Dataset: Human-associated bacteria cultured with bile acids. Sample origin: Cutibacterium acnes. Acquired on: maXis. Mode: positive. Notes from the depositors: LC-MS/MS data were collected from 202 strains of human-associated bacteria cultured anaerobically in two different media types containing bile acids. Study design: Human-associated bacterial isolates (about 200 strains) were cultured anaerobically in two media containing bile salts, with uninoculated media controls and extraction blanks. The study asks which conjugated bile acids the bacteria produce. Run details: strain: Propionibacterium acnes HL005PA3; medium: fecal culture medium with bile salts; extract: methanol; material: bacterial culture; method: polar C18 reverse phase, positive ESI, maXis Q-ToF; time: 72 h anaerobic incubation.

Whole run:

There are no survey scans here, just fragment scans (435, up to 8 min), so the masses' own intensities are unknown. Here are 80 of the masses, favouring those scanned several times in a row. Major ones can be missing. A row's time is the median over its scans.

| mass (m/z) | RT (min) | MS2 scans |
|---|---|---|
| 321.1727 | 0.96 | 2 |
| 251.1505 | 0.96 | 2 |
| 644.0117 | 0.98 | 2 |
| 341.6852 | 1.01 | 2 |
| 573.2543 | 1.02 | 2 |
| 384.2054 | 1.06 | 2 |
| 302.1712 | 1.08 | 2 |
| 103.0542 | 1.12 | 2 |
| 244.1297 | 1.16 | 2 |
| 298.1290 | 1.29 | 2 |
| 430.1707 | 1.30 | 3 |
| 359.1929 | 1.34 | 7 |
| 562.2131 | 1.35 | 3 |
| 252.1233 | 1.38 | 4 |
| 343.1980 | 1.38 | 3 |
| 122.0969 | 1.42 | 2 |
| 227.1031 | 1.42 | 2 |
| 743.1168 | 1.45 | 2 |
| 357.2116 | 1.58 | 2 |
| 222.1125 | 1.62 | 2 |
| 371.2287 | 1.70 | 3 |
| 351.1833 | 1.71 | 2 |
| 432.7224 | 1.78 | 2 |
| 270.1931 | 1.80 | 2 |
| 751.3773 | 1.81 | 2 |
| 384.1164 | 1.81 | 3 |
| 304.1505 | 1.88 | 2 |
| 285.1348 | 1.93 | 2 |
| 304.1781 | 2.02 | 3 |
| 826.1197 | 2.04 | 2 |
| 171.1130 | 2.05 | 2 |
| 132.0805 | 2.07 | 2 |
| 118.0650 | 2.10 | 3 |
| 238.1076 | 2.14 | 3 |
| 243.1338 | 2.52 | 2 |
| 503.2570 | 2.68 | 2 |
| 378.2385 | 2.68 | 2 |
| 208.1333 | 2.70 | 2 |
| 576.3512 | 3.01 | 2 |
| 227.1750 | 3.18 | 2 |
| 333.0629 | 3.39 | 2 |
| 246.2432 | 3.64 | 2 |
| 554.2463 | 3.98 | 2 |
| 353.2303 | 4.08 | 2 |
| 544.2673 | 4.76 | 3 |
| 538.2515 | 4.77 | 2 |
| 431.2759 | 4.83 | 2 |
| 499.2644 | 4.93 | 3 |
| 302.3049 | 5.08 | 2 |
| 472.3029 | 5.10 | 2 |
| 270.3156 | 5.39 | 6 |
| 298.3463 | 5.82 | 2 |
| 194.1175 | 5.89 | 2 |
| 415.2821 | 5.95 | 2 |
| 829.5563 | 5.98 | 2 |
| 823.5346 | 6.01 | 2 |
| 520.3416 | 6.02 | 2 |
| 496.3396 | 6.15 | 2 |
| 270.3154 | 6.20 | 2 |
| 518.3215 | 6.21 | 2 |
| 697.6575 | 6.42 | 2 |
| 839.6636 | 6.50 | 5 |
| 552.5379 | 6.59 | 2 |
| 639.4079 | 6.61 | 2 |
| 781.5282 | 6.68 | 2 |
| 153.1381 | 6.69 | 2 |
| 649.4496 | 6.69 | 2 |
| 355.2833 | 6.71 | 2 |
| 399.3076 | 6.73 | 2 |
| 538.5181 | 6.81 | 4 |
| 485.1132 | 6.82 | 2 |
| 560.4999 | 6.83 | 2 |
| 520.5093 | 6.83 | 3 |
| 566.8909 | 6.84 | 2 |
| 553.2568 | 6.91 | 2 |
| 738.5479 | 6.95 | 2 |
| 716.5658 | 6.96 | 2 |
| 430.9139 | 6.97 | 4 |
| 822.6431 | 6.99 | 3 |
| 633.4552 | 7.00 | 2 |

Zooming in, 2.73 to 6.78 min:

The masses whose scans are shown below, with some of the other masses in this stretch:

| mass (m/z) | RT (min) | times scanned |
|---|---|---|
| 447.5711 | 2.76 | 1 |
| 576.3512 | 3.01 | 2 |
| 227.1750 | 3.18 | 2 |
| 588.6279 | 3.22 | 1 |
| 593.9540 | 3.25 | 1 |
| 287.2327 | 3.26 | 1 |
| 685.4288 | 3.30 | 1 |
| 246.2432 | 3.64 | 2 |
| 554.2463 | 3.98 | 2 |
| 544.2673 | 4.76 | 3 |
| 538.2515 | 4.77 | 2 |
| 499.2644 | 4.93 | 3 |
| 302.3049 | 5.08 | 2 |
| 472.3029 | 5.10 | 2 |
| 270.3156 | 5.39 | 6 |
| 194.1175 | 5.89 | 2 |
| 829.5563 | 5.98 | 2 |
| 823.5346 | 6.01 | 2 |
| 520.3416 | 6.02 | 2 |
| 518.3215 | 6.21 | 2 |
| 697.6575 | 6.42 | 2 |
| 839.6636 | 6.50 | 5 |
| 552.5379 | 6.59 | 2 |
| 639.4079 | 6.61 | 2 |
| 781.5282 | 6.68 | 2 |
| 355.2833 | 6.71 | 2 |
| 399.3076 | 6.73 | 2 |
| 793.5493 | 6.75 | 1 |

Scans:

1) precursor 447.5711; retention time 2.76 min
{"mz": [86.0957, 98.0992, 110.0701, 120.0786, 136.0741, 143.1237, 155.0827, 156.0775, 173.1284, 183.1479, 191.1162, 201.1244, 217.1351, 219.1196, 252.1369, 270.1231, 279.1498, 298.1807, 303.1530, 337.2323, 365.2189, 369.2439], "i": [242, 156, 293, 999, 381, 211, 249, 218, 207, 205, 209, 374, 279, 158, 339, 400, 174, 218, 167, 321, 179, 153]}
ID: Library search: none. No formula scored well. Small ions: 86.0957 C5H12N+.

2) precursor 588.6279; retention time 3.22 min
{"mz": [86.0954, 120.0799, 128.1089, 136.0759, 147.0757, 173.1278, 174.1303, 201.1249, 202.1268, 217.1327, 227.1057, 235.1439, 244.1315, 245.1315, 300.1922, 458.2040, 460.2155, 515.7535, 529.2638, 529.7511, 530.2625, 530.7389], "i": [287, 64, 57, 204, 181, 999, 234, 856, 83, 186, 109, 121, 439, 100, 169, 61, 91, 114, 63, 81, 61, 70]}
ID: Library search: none. No formula scored well. Small ions: 147.0757 C5H11N2O3+, 136.0759 C8H10NO+, 120.0799 C8H10N+, 86.0954 C5H12N+.

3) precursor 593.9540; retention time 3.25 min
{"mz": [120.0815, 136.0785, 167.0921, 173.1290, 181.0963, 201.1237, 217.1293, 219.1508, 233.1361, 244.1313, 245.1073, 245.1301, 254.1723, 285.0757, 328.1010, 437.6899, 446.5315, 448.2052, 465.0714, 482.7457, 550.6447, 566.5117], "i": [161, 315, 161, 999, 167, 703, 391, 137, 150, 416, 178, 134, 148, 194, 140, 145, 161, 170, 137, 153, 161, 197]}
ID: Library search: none. No formula scored well. Small ions: 120.0815 C8H10N+.

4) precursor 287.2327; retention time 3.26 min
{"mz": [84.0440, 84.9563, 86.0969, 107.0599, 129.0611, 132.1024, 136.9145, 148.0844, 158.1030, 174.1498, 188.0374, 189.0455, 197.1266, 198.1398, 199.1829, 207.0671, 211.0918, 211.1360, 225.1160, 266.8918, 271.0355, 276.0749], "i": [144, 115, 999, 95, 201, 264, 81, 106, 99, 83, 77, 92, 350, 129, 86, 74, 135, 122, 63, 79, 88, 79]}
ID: C15H31N2O3+; most likely C15H30N2O3 as [M+H]+. No structure assigned. (p = 0.76). Class: Carboxylic acids and derivatives.
Chance of each structure for C15H30N2O3 [M+H]+: 0.10 CCC(C)C(NC(=O)NC(C)CCCC(C)C)C(=O)O; 0.04 CC(C)CC(N)C(=O)NC(CC(C)C)C(=O)OC(C)C; 0.86 not listed
Peak formulas, by exact mass: 84.0440 C4H6NO+; 86.0969 C5H12N+; 107.0599 C6H7N2+; 132.1024 C6H14NO2+

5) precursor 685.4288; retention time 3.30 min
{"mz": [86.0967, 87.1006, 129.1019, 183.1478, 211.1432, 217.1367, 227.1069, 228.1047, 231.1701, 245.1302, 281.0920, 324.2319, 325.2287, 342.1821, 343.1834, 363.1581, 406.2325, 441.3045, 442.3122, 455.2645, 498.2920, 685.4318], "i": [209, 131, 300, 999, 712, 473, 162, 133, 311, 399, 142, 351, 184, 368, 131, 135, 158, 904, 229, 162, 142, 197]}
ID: Best ion formula, uncertain: C36H57N6O7+. (p = 0.56).
Chance of each structure for C36H56N6O7 [M+H]+: 0.21 CCC(C)C(NC(=O)C(NC(=O)C1CCCN1C(=O)C(Cc1ccccc1)NC(=O)C1CCCN1)C(C)CC)C(=O)NC(C(=O)O)C(C)C; 0.79 not listed
Peak formulas, by exact mass: 86.0967 C5H12N+; 129.1019 C6H13N2O+; 211.1432 C11H19N2O2+; 227.1069 C15H15O2+; 231.1701 C11H23N2O3+; 281.0920 C16H13N2O3+; 324.2319 C22H30NO+; 325.2287 C21H29N2O+; 406.2325 C21H32N3O5+; 442.3122 C31H40NO+; 455.2645 C25H35N4O4+; 498.2920 C23H40N5O7+; 685.4318 C36H57N6O7+ precursor

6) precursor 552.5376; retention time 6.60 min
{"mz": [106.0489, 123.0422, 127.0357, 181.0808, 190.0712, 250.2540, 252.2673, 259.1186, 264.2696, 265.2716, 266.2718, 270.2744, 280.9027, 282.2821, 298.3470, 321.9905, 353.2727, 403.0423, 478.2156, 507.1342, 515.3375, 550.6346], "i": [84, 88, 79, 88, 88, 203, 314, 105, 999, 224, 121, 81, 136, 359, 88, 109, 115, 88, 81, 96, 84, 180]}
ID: C35H70NO3+; most likely C35H69NO3 as [M+H]+. No structure assigned. (p = 0.75). Class: Sphingolipids.
Peak formulas, by exact mass: 106.0489 C3H8NO3+; 250.2540 C17H32N+; 252.2673 C17H34N+; 264.2696 C18H34N+; 298.3470 C20H44N+

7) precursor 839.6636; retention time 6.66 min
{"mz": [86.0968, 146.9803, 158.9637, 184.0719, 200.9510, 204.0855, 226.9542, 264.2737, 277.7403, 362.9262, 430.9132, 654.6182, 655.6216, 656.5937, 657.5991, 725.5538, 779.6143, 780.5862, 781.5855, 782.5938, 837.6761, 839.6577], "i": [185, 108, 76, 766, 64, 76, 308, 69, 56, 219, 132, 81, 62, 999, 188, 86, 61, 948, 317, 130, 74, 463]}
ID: A weak lead: SM 41:1;O3, C46H93N2O7P, [M+Na]+. (p = 0.60).
Peak formulas, by exact mass: 86.0968 C5H12N+; 725.5538 C39H79N2NaO6P+; 780.5862 C43H84NNaO7P+ (loss of C3H9N); 781.5855 C42H83N2NaO7P+ (loss of C4H10); 839.6577 C46H93N2NaO7P+ precursor

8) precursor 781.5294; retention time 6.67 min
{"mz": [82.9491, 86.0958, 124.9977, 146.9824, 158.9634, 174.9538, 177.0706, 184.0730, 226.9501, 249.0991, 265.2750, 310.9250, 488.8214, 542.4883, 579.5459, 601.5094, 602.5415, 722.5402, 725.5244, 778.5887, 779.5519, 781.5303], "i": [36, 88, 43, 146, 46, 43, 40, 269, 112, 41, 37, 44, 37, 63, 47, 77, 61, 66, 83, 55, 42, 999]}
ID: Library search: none. No formula scored well. Small ions: 86.0958 C5H12N+.

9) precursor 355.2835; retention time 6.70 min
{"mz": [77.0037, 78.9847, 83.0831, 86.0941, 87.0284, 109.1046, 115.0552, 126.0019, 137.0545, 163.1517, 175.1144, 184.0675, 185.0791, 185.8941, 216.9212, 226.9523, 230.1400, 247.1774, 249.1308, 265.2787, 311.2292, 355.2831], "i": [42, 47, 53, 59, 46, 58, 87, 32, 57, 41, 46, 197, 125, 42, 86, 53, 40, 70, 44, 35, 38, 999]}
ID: Best ion formula, uncertain: C21H39O4+. This scan alone may not settle the call.

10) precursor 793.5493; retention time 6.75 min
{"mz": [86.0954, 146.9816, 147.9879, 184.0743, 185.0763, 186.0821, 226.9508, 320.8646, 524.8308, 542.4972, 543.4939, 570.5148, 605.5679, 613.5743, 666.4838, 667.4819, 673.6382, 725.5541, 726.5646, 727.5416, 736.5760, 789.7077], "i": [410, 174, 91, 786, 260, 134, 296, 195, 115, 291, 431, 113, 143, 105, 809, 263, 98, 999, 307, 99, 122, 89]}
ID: C44H78N2O8P+; most likely C44H74NO8P as [M+NH4]+. No structure assigned. (p = 0.74).
Peak formulas, by exact mass: 86.0954 C5H12N+; 543.4939 C40H63+; 605.5679 C43H73O+; 666.4838 C38H69NO6P+; 727.5416 C40H76N2O7P+ (loss of C4H2O)

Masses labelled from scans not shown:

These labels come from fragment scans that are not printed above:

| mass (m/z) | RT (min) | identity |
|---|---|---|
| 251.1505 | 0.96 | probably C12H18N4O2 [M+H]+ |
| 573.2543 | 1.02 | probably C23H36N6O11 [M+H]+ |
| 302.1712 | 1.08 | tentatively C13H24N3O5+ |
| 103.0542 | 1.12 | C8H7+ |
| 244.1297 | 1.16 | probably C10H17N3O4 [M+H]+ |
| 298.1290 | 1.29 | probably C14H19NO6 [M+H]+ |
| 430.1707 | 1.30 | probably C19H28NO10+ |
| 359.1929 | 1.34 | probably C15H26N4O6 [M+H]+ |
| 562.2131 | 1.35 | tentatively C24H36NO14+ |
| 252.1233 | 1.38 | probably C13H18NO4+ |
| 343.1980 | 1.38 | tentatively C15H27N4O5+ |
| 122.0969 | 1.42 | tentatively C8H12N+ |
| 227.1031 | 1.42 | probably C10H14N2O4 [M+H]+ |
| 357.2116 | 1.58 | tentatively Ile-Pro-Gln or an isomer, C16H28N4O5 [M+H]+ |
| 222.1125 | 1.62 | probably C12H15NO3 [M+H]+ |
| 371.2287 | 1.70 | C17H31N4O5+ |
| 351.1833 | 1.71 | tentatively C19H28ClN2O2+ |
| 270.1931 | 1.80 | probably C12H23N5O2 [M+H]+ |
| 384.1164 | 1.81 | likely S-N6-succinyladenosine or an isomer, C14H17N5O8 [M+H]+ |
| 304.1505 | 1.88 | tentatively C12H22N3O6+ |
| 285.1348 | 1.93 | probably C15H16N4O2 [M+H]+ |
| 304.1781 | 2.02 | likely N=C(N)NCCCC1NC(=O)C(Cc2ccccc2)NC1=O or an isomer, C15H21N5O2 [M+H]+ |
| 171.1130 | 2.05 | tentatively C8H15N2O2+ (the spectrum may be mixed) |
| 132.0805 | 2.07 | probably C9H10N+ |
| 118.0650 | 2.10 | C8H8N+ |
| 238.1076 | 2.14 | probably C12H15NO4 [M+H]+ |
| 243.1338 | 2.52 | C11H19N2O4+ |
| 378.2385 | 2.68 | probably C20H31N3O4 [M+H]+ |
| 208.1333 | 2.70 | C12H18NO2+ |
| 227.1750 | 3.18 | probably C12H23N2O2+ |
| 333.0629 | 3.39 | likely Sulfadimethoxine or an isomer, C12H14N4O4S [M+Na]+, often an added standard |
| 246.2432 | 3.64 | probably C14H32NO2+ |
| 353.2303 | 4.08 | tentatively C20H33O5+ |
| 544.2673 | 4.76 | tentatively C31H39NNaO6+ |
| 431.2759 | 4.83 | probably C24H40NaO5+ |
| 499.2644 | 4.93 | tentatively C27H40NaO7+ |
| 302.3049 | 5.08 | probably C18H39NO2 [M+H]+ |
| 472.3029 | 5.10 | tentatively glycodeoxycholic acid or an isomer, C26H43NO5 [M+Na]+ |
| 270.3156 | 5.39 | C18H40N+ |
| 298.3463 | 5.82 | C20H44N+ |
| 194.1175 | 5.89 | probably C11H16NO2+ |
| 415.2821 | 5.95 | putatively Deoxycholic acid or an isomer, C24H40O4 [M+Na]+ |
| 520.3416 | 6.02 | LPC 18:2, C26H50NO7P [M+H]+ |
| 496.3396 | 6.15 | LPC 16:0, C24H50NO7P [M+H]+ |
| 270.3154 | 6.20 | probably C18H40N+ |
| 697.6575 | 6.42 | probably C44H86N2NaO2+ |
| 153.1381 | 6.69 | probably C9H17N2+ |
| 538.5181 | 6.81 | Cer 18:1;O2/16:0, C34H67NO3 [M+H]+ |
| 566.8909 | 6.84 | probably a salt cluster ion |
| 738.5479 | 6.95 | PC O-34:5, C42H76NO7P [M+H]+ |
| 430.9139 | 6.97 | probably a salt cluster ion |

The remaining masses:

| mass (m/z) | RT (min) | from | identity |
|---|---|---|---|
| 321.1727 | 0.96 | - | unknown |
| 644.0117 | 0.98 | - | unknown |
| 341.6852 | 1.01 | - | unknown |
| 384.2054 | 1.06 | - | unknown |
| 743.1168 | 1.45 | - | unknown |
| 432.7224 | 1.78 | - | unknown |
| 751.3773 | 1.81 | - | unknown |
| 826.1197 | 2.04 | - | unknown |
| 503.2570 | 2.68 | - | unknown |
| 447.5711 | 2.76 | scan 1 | unknown |
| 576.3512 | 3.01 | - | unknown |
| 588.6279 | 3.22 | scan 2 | unknown |
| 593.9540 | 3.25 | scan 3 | unknown |
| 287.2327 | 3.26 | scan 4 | probably C15H30N2O3 [M+H]+ |
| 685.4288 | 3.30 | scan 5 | tentatively C36H57N6O7+ |
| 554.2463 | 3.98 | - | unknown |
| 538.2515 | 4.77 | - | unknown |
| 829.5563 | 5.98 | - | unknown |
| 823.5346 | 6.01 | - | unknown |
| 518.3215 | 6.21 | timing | probably [M+Na]+ of the molecule that gives 496.3396 (LPC 16:0) |
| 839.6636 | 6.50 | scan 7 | tentatively SM 41:1;O3, C46H93N2O7P [M+Na]+ |
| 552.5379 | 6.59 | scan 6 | probably C35H69NO3 [M+H]+ |
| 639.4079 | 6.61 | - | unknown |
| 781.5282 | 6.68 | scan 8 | unknown |
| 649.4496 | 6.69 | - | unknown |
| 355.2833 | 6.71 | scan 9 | tentatively C21H39O4+ |
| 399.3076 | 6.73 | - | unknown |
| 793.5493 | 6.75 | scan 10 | probably C44H74NO8P [M+NH4]+ |
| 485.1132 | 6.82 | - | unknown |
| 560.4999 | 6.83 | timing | probably [M+Na]+ of the molecule that gives 538.5181 (Cer 18:1;O2/16:0) |
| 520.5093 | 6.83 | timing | probably [M+H-H2O]+ of the molecule that gives 538.5181 (Cer 18:1;O2/16:0) |
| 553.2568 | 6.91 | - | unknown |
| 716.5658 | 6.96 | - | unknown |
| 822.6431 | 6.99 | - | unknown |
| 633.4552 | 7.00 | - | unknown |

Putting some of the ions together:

- At 6.15 min, 2 masses probably come from one molecule, LPC 16:0 (C24H50NO7P): 496.3396 [M+H]+ and 518.3215 [M+Na]+.
- At 6.81 min, 3 masses probably come from one molecule, Cer 18:1;O2/16:0 (C34H67NO3): 538.5181 [M+H]+, 560.4999 [M+Na]+ and 520.5093 [M+H-H2O]+.